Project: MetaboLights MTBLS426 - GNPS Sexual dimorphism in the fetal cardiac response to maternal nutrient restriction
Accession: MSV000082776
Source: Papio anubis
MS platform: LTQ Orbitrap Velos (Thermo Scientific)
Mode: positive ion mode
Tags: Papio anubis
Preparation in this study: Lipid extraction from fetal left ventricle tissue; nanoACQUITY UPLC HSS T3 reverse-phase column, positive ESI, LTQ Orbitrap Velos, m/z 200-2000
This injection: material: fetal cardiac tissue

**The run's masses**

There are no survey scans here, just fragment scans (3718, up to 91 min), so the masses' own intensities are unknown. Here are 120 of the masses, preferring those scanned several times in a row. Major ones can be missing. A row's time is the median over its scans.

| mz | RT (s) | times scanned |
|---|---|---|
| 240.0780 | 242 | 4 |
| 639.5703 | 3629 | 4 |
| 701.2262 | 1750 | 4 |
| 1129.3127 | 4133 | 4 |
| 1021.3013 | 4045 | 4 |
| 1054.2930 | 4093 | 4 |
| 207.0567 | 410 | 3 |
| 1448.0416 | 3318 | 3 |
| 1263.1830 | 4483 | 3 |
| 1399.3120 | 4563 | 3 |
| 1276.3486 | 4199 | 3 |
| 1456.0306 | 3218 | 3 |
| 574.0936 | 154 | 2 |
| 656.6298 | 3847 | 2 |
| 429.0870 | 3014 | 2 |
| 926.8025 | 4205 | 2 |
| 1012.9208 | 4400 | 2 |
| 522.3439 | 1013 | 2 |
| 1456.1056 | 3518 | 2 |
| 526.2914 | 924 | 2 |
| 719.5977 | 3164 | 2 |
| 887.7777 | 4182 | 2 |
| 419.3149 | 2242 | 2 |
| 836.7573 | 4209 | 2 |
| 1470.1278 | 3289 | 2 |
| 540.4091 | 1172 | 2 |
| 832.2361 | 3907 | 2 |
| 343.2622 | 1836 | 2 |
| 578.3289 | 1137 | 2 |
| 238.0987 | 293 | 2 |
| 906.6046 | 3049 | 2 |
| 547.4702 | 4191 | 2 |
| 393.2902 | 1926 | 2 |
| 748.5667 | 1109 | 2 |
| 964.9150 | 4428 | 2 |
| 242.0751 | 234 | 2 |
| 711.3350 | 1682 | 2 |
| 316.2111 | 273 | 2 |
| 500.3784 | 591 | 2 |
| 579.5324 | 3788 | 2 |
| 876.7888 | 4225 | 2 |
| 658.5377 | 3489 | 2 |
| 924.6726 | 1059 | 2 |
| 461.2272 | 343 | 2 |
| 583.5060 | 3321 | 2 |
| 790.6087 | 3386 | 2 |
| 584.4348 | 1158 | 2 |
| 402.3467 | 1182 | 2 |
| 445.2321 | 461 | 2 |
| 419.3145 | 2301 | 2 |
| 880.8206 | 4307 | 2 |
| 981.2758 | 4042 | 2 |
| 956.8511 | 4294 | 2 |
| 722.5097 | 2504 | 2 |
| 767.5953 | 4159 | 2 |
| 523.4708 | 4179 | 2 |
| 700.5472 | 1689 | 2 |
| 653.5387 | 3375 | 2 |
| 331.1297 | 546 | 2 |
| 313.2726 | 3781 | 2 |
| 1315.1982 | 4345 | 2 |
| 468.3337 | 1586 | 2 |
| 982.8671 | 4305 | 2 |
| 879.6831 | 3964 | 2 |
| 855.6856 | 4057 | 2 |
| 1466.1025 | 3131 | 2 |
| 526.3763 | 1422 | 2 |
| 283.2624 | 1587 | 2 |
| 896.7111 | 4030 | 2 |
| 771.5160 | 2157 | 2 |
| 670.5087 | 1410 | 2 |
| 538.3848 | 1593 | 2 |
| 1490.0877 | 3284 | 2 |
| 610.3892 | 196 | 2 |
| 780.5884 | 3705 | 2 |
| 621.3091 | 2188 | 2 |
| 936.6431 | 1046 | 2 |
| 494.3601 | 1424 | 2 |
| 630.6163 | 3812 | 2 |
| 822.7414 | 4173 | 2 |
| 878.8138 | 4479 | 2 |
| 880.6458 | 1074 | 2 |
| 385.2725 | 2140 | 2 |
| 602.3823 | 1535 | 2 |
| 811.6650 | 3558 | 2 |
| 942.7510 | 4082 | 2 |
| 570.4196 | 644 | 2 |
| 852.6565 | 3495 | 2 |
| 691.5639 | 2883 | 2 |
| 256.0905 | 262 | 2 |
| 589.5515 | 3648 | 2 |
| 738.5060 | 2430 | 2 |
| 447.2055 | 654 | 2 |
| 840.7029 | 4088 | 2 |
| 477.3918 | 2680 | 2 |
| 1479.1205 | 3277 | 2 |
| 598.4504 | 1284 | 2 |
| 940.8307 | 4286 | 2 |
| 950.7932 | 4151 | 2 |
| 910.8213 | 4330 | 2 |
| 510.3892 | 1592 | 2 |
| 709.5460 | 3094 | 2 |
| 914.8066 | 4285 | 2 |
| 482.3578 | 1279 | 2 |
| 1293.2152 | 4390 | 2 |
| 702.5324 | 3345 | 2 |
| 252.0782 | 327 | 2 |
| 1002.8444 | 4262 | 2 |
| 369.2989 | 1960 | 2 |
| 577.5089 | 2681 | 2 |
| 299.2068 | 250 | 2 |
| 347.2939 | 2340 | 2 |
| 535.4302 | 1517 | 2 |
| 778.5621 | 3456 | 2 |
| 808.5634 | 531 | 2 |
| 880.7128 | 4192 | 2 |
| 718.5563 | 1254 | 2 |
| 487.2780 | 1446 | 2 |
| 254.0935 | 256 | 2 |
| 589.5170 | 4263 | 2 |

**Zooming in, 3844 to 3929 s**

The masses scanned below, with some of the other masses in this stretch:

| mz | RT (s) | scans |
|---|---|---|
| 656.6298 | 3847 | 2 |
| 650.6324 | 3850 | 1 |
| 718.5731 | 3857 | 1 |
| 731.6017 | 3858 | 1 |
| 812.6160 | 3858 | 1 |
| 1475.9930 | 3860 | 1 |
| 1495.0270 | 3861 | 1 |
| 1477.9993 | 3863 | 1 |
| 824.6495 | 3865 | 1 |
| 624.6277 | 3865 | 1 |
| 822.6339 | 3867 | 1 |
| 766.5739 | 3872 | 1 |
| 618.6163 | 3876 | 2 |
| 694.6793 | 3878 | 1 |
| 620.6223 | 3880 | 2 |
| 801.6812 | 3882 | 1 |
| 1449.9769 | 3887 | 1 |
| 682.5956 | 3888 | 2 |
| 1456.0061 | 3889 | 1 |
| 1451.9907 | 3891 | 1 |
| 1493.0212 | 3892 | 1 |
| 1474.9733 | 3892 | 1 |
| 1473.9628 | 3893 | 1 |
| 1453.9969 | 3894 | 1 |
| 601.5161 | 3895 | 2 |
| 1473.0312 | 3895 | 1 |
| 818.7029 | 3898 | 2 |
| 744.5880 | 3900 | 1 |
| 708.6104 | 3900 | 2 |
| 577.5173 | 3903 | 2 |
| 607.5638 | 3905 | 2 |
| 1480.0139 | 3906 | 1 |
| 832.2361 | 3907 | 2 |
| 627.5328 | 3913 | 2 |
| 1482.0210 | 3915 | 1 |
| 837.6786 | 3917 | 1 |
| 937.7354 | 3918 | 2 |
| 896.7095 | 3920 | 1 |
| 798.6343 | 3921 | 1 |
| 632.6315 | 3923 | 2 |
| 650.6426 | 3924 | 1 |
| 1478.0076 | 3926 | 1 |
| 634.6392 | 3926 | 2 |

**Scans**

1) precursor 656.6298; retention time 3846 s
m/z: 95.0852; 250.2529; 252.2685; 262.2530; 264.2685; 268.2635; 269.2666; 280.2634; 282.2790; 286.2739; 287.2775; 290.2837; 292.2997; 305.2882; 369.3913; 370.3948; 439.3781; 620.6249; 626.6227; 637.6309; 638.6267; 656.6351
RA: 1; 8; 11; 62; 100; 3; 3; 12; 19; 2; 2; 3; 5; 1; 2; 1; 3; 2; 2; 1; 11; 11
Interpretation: Level 3: Cer 44:3;O2 | C44H83NO3 | [M+H-H2O]+.
Annotated peaks: 250.2529: C17H32N+; 252.2685: C17H34N+; 262.2530: C18H32N+; 264.2685: C18H34N+; 280.2634: C18H34NO+; 282.2790: C18H36NO+; 292.2997: C20H38N+; 656.6351: C44H82NO2+ (precursor)

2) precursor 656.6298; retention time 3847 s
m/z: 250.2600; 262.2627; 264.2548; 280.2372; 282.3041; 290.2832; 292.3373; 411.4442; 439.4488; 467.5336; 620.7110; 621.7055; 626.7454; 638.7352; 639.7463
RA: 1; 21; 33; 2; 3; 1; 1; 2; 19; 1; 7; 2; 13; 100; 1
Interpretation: The ion is C44H82NO2+. A better scan would help confirm this. Much of the strong signal is not assigned to this ion.

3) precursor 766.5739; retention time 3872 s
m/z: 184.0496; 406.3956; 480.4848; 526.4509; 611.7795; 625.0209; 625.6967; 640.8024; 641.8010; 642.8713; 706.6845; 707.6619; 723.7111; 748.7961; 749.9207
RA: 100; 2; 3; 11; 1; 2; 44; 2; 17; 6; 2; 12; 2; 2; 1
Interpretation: Tentatively the lipid PC 36:3 (C44H82NO8P, [M+H-H2O]+). A better scan would help confirm this.

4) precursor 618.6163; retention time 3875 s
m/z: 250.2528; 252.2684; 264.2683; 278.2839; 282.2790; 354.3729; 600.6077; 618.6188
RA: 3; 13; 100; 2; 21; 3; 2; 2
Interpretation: ceramide; Cer 18:1;O2/23:0; C41H81NO3; [M+H-H2O]+.
Annotated peaks: 252.2684: C17H34N+; 264.2683: C18H34N+; 282.2790: C18H36NO+; 618.6188: C41H80NO2+ (precursor)

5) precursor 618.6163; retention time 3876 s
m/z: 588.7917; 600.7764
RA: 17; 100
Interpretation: The ion is C41H80NO2+. A better scan would help confirm this. Much of the strong signal is not assigned to this ion.

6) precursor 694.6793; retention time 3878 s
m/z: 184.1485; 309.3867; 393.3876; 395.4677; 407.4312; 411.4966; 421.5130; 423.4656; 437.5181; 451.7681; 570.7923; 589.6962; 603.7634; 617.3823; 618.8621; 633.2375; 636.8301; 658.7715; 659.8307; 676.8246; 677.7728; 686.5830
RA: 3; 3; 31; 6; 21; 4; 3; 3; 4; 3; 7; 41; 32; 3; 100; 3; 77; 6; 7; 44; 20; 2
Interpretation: Likely inorganic or metal-containing ion.

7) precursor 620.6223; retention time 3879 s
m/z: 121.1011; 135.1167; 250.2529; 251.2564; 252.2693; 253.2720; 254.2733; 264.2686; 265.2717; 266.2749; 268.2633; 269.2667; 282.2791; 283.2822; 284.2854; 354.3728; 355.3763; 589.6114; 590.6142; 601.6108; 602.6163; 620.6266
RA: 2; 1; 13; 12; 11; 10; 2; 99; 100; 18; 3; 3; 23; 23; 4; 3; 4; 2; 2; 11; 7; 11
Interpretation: The ion is C41H80NO2+. The selected precursor is its M+2 isotope peak.

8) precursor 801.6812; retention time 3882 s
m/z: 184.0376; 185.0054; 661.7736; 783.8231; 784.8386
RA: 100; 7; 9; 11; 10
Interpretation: Ion formula probably C46H94N2O6P+.
Annotated peaks: 184.0376: C4H11NO5P+

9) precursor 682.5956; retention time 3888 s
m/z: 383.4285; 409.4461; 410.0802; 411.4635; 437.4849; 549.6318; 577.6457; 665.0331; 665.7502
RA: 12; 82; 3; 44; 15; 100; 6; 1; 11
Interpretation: The ion is C41H80NO6+. A better scan would help confirm this.

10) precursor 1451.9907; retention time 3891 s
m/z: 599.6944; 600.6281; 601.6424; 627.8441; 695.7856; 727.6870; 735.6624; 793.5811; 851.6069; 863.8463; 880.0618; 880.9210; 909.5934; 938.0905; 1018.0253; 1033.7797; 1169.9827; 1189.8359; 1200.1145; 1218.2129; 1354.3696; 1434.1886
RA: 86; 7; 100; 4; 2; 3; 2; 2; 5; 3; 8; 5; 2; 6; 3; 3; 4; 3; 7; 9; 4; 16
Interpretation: Ion formula probably C81H145O17P2+. Another ion of the same compound would help confirm this. Much of the strong signal is not assigned to this ion.

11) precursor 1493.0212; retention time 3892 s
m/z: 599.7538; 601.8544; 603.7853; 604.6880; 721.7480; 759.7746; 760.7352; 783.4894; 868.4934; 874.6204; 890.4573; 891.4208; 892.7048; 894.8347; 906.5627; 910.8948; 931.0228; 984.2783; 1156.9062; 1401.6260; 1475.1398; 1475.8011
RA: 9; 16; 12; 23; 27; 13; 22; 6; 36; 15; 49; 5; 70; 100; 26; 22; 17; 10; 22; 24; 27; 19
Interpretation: Ion formula probably C83H148NO17P2+. A better scan would help confirm this. Much of the strong signal is not assigned to this ion.

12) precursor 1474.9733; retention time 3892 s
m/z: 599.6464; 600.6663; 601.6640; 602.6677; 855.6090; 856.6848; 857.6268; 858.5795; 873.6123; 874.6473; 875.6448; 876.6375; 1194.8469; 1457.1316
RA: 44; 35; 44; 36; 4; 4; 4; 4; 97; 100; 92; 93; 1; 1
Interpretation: Ion formula probably C81H144NaO17P2+. The selected precursor is its M+1 isotope peak.

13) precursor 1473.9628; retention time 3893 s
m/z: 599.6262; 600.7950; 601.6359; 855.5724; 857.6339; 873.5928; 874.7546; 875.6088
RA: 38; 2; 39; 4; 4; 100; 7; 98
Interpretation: Ion formula probably C81H144NaO17P2+. A better scan would help confirm this. Much of the strong signal is not assigned to this ion.

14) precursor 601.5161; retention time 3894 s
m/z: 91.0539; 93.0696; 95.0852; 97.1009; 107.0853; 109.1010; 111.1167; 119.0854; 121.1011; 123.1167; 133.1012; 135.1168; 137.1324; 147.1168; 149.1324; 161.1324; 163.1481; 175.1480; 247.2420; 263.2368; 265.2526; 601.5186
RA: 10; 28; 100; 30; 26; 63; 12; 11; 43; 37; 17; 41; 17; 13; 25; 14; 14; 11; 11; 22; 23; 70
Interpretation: Likely formula C39H70O5 ([M+H-H2O]+, ion C39H69O4+).
Annotated peaks: 91.0539: C7H7+; 93.0696: C7H9+; 95.0852: C7H11+; 97.1009: C7H13+; 107.0853: C8H11+; 109.1010: C8H13+; 111.1167: C8H15+; 119.0854: C9H11+; 121.1011: C9H13+; 123.1167: C9H15+; 133.1012: C10H13+; 135.1168: C10H15+; 137.1324: C10H17+; 147.1168: C11H15+; 149.1324: C11H17+; 161.1324: C12H17+; 163.1481: C12H19+; 175.1480: C13H19+; 247.2420: C18H31+; 263.2368: C18H31O+; 265.2526: C18H33O+; 601.5186: C39H69O4+ (precursor)

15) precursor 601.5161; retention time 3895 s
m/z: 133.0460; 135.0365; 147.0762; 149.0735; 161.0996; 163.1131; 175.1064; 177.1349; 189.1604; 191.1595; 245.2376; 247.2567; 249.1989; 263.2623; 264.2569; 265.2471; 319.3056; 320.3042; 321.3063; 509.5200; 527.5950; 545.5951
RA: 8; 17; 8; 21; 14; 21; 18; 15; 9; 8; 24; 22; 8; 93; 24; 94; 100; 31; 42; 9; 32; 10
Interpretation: The ion is C39H69O4+. A better scan would help confirm this. Much of the strong signal is not assigned to this ion.

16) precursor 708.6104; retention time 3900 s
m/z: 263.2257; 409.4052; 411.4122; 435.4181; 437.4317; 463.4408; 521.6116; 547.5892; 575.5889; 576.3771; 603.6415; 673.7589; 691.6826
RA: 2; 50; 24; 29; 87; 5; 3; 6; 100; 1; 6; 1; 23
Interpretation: The ion is C43H82NO6+. A better scan would help confirm this.

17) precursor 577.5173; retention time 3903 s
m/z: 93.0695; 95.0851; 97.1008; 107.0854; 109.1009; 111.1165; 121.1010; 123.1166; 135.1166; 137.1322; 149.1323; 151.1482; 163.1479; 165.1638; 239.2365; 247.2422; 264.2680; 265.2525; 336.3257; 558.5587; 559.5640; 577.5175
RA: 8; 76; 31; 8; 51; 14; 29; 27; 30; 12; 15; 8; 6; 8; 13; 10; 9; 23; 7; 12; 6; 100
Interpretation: The ion is C37H69O4+. Likely class: Glycerolipids.
Annotated peaks: 93.0695: C7H9+; 95.0851: C7H11+; 97.1008: C7H13+; 107.0854: C8H11+; 109.1009: C8H13+; 111.1165: C8H15+; 121.1010: C9H13+; 123.1166: C9H15+; 135.1166: C10H15+; 137.1322: C10H17+; 149.1323: C11H17+; 151.1482: C11H19+; 163.1479: C12H19+; 165.1638: C12H21+; 239.2365: C16H31O+; 247.2422: C18H31+; 265.2525: C18H33O+; 577.5175: C37H69O4+ (precursor)

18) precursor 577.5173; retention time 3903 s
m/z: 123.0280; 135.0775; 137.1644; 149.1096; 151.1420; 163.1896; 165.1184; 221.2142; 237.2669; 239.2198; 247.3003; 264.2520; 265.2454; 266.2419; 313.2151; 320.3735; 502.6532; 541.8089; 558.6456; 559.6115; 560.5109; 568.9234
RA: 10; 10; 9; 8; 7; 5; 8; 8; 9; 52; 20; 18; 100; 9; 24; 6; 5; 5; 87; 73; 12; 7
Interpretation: The ion is C37H69O4+. A better scan would help confirm this. Much of the strong signal is not assigned to this ion.

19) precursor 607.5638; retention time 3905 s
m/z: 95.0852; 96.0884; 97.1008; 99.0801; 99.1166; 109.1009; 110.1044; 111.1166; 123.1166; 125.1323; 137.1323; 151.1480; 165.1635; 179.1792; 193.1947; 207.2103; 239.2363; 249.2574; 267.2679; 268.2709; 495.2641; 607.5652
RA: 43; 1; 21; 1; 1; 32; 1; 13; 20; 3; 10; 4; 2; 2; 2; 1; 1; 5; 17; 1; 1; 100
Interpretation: The ion is C39H75O4+. Likely class: Glycerolipids.
Annotated peaks: 95.0852: C7H11+; 97.1008: C7H13+; 109.1009: C8H13+; 111.1166: C8H15+; 123.1166: C9H15+; 125.1323: C9H17+; 137.1323: C10H17+; 151.1480: C11H19+; 165.1635: C12H21+; 179.1792: C13H23+; 193.1947: C14H25+; 249.2574: C18H33+; 267.2679: C18H35O+; 607.5652: C39H75O4+ (precursor)

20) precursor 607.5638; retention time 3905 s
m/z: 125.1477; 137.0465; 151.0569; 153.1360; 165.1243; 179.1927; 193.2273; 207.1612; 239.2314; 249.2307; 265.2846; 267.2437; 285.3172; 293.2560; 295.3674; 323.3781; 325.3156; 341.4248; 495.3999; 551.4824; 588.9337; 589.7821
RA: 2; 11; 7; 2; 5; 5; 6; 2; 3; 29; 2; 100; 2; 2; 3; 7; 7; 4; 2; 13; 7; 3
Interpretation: The ion is C39H75O4+. A better scan would help confirm this.

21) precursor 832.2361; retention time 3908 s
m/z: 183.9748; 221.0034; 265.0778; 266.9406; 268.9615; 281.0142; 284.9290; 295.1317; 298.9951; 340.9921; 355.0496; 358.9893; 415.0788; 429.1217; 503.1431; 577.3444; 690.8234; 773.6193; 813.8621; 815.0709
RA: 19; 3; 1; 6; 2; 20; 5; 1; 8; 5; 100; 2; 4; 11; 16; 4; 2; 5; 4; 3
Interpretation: Likely siloxane background ion. A better scan would help confirm this.

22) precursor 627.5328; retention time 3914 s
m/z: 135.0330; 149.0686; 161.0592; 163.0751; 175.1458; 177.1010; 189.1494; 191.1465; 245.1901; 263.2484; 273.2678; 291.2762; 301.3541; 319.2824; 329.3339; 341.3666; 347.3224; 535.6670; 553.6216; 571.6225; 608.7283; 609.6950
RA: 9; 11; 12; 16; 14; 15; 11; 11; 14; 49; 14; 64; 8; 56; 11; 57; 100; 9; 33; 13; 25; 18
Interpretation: The ion is C41H71O4+. A better scan would help confirm this. Much of the strong signal is not assigned to this ion.

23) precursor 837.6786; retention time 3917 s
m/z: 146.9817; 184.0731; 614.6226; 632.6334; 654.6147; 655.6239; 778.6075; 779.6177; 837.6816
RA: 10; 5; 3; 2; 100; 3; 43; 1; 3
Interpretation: Probably SM 42:1;O2, C47H95N2O6P, as [M+Na]+.
Annotated peaks: 146.9817: C2H5NaO4P+; 778.6075: C44H86NNaO6P+; 837.6816: C47H95N2NaO6P+ (precursor)

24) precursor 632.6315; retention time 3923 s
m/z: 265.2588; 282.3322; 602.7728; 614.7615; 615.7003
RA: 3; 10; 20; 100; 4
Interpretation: The ion is C42H82NO2+. A better scan would help confirm this. Much of the strong signal is not assigned to this ion.

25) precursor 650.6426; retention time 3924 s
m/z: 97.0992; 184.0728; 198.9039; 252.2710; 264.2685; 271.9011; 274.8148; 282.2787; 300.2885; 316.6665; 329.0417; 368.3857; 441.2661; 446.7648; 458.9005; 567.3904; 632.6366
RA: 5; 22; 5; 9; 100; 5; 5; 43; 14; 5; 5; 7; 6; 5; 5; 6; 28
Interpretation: [M+H]+ of Cer 18:1;O2/24:0, C42H83NO3 (rule-based lipid annotation).
Annotated peaks: 264.2685: C18H34N+; 282.2787: C18H36NO+; 300.2885: C18H38NO2+; 632.6366: C42H82NO2+

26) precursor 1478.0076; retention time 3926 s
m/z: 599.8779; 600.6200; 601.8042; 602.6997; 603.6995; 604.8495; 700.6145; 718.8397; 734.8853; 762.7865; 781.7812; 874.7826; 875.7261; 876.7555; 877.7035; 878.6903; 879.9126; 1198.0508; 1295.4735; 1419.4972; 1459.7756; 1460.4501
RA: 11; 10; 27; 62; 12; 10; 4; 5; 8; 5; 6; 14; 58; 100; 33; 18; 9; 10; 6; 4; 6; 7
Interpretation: Ion formula probably C83H147O17P2+. Another ion of the same compound would help confirm this. Much of the strong signal is not assigned to this ion.

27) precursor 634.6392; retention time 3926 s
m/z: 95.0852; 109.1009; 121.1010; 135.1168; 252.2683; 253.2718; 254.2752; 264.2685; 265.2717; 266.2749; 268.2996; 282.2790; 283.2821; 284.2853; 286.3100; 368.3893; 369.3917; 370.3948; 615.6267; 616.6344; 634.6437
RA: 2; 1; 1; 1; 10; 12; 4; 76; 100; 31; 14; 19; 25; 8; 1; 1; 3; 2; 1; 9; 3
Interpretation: The ion is C42H82NO2+. The selected precursor is its M+2 isotope peak.

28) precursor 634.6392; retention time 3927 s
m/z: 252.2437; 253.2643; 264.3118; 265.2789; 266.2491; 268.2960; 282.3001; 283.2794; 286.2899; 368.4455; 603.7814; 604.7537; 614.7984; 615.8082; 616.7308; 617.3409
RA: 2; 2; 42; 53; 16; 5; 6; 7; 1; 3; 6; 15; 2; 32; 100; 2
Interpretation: Ion formula probably C42H82NO2+. The selected precursor is its M+2 isotope peak.

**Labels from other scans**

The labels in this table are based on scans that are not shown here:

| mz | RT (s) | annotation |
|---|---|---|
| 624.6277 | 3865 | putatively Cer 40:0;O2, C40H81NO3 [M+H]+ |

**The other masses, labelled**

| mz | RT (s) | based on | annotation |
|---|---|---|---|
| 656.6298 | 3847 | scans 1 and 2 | Cer 44:3;O2, C44H83NO3 [M+H-H2O]+ |
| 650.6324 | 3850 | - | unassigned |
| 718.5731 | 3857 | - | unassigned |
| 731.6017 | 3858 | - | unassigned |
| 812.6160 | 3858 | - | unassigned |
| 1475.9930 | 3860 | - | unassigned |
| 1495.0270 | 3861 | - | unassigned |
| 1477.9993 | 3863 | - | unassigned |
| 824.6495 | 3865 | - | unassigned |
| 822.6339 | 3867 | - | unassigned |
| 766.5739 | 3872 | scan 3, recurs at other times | tentatively PC 36:3, C44H82NO8P [M+H-H2O]+ (perhaps background, or a peak's tail) |
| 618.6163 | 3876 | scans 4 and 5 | Cer 18:1;O2/23:0, C41H81NO3 [M+H-H2O]+ |
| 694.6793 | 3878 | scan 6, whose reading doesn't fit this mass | unassigned |
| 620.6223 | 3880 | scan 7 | perhaps an isotope peak of C41H80NO2+ |
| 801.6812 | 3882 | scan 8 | tentatively C46H94N2O6P+ |
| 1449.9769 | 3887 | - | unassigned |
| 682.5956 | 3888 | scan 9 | probably C41H80NO6+ |
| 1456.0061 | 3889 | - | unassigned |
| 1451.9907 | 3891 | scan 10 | tentatively C81H145O17P2+ (the spectrum may be mixed) |
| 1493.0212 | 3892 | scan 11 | tentatively C83H148NO17P2+ (the spectrum may be mixed) |
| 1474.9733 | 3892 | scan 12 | perhaps an isotope peak of C81H144NaO17P2+ |
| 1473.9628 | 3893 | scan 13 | tentatively C81H144NaO17P2+ (the spectrum may be mixed) |
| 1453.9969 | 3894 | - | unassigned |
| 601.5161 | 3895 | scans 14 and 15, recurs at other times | probably C39H70O5 [M+H-H2O]+ (perhaps background, or a peak's tail) |
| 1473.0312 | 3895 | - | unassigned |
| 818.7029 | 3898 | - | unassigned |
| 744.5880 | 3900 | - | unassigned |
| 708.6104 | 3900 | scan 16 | probably C43H82NO6+ |
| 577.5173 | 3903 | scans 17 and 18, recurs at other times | C37H69O4+ (perhaps background, or a peak's tail) |
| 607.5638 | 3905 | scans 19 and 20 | C39H75O4+ |
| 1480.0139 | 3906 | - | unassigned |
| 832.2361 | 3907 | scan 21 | probably a siloxane background ion |
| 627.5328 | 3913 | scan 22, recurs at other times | probably C41H71O4+ (the spectrum may be mixed) (perhaps background, or a peak's tail) |
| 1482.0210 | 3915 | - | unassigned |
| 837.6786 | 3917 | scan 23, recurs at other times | likely SM 42:1;O2, C47H95N2O6P [M+Na]+ (perhaps background, or a peak's tail) |
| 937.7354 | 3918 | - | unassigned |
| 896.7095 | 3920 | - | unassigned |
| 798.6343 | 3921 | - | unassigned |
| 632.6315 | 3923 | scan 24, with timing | probably [M+H-H2O]+ of the molecule that gives 650.6426 (Cer 18:1;O2/24:0) |
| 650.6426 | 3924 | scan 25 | Cer 18:1;O2/24:0, C42H83NO3 [M+H]+ |
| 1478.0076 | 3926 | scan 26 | tentatively C83H147O17P2+ (the spectrum may be mixed) |
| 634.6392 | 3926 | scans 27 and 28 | perhaps an isotope peak of C42H82NO2+ |

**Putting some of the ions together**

- At 3924 s, 2 masses probably come from one molecule, Cer 18:1;O2/24:0 (C42H83NO3): 650.6426 [M+H]+ and 632.6315 [M+H-H2O]+.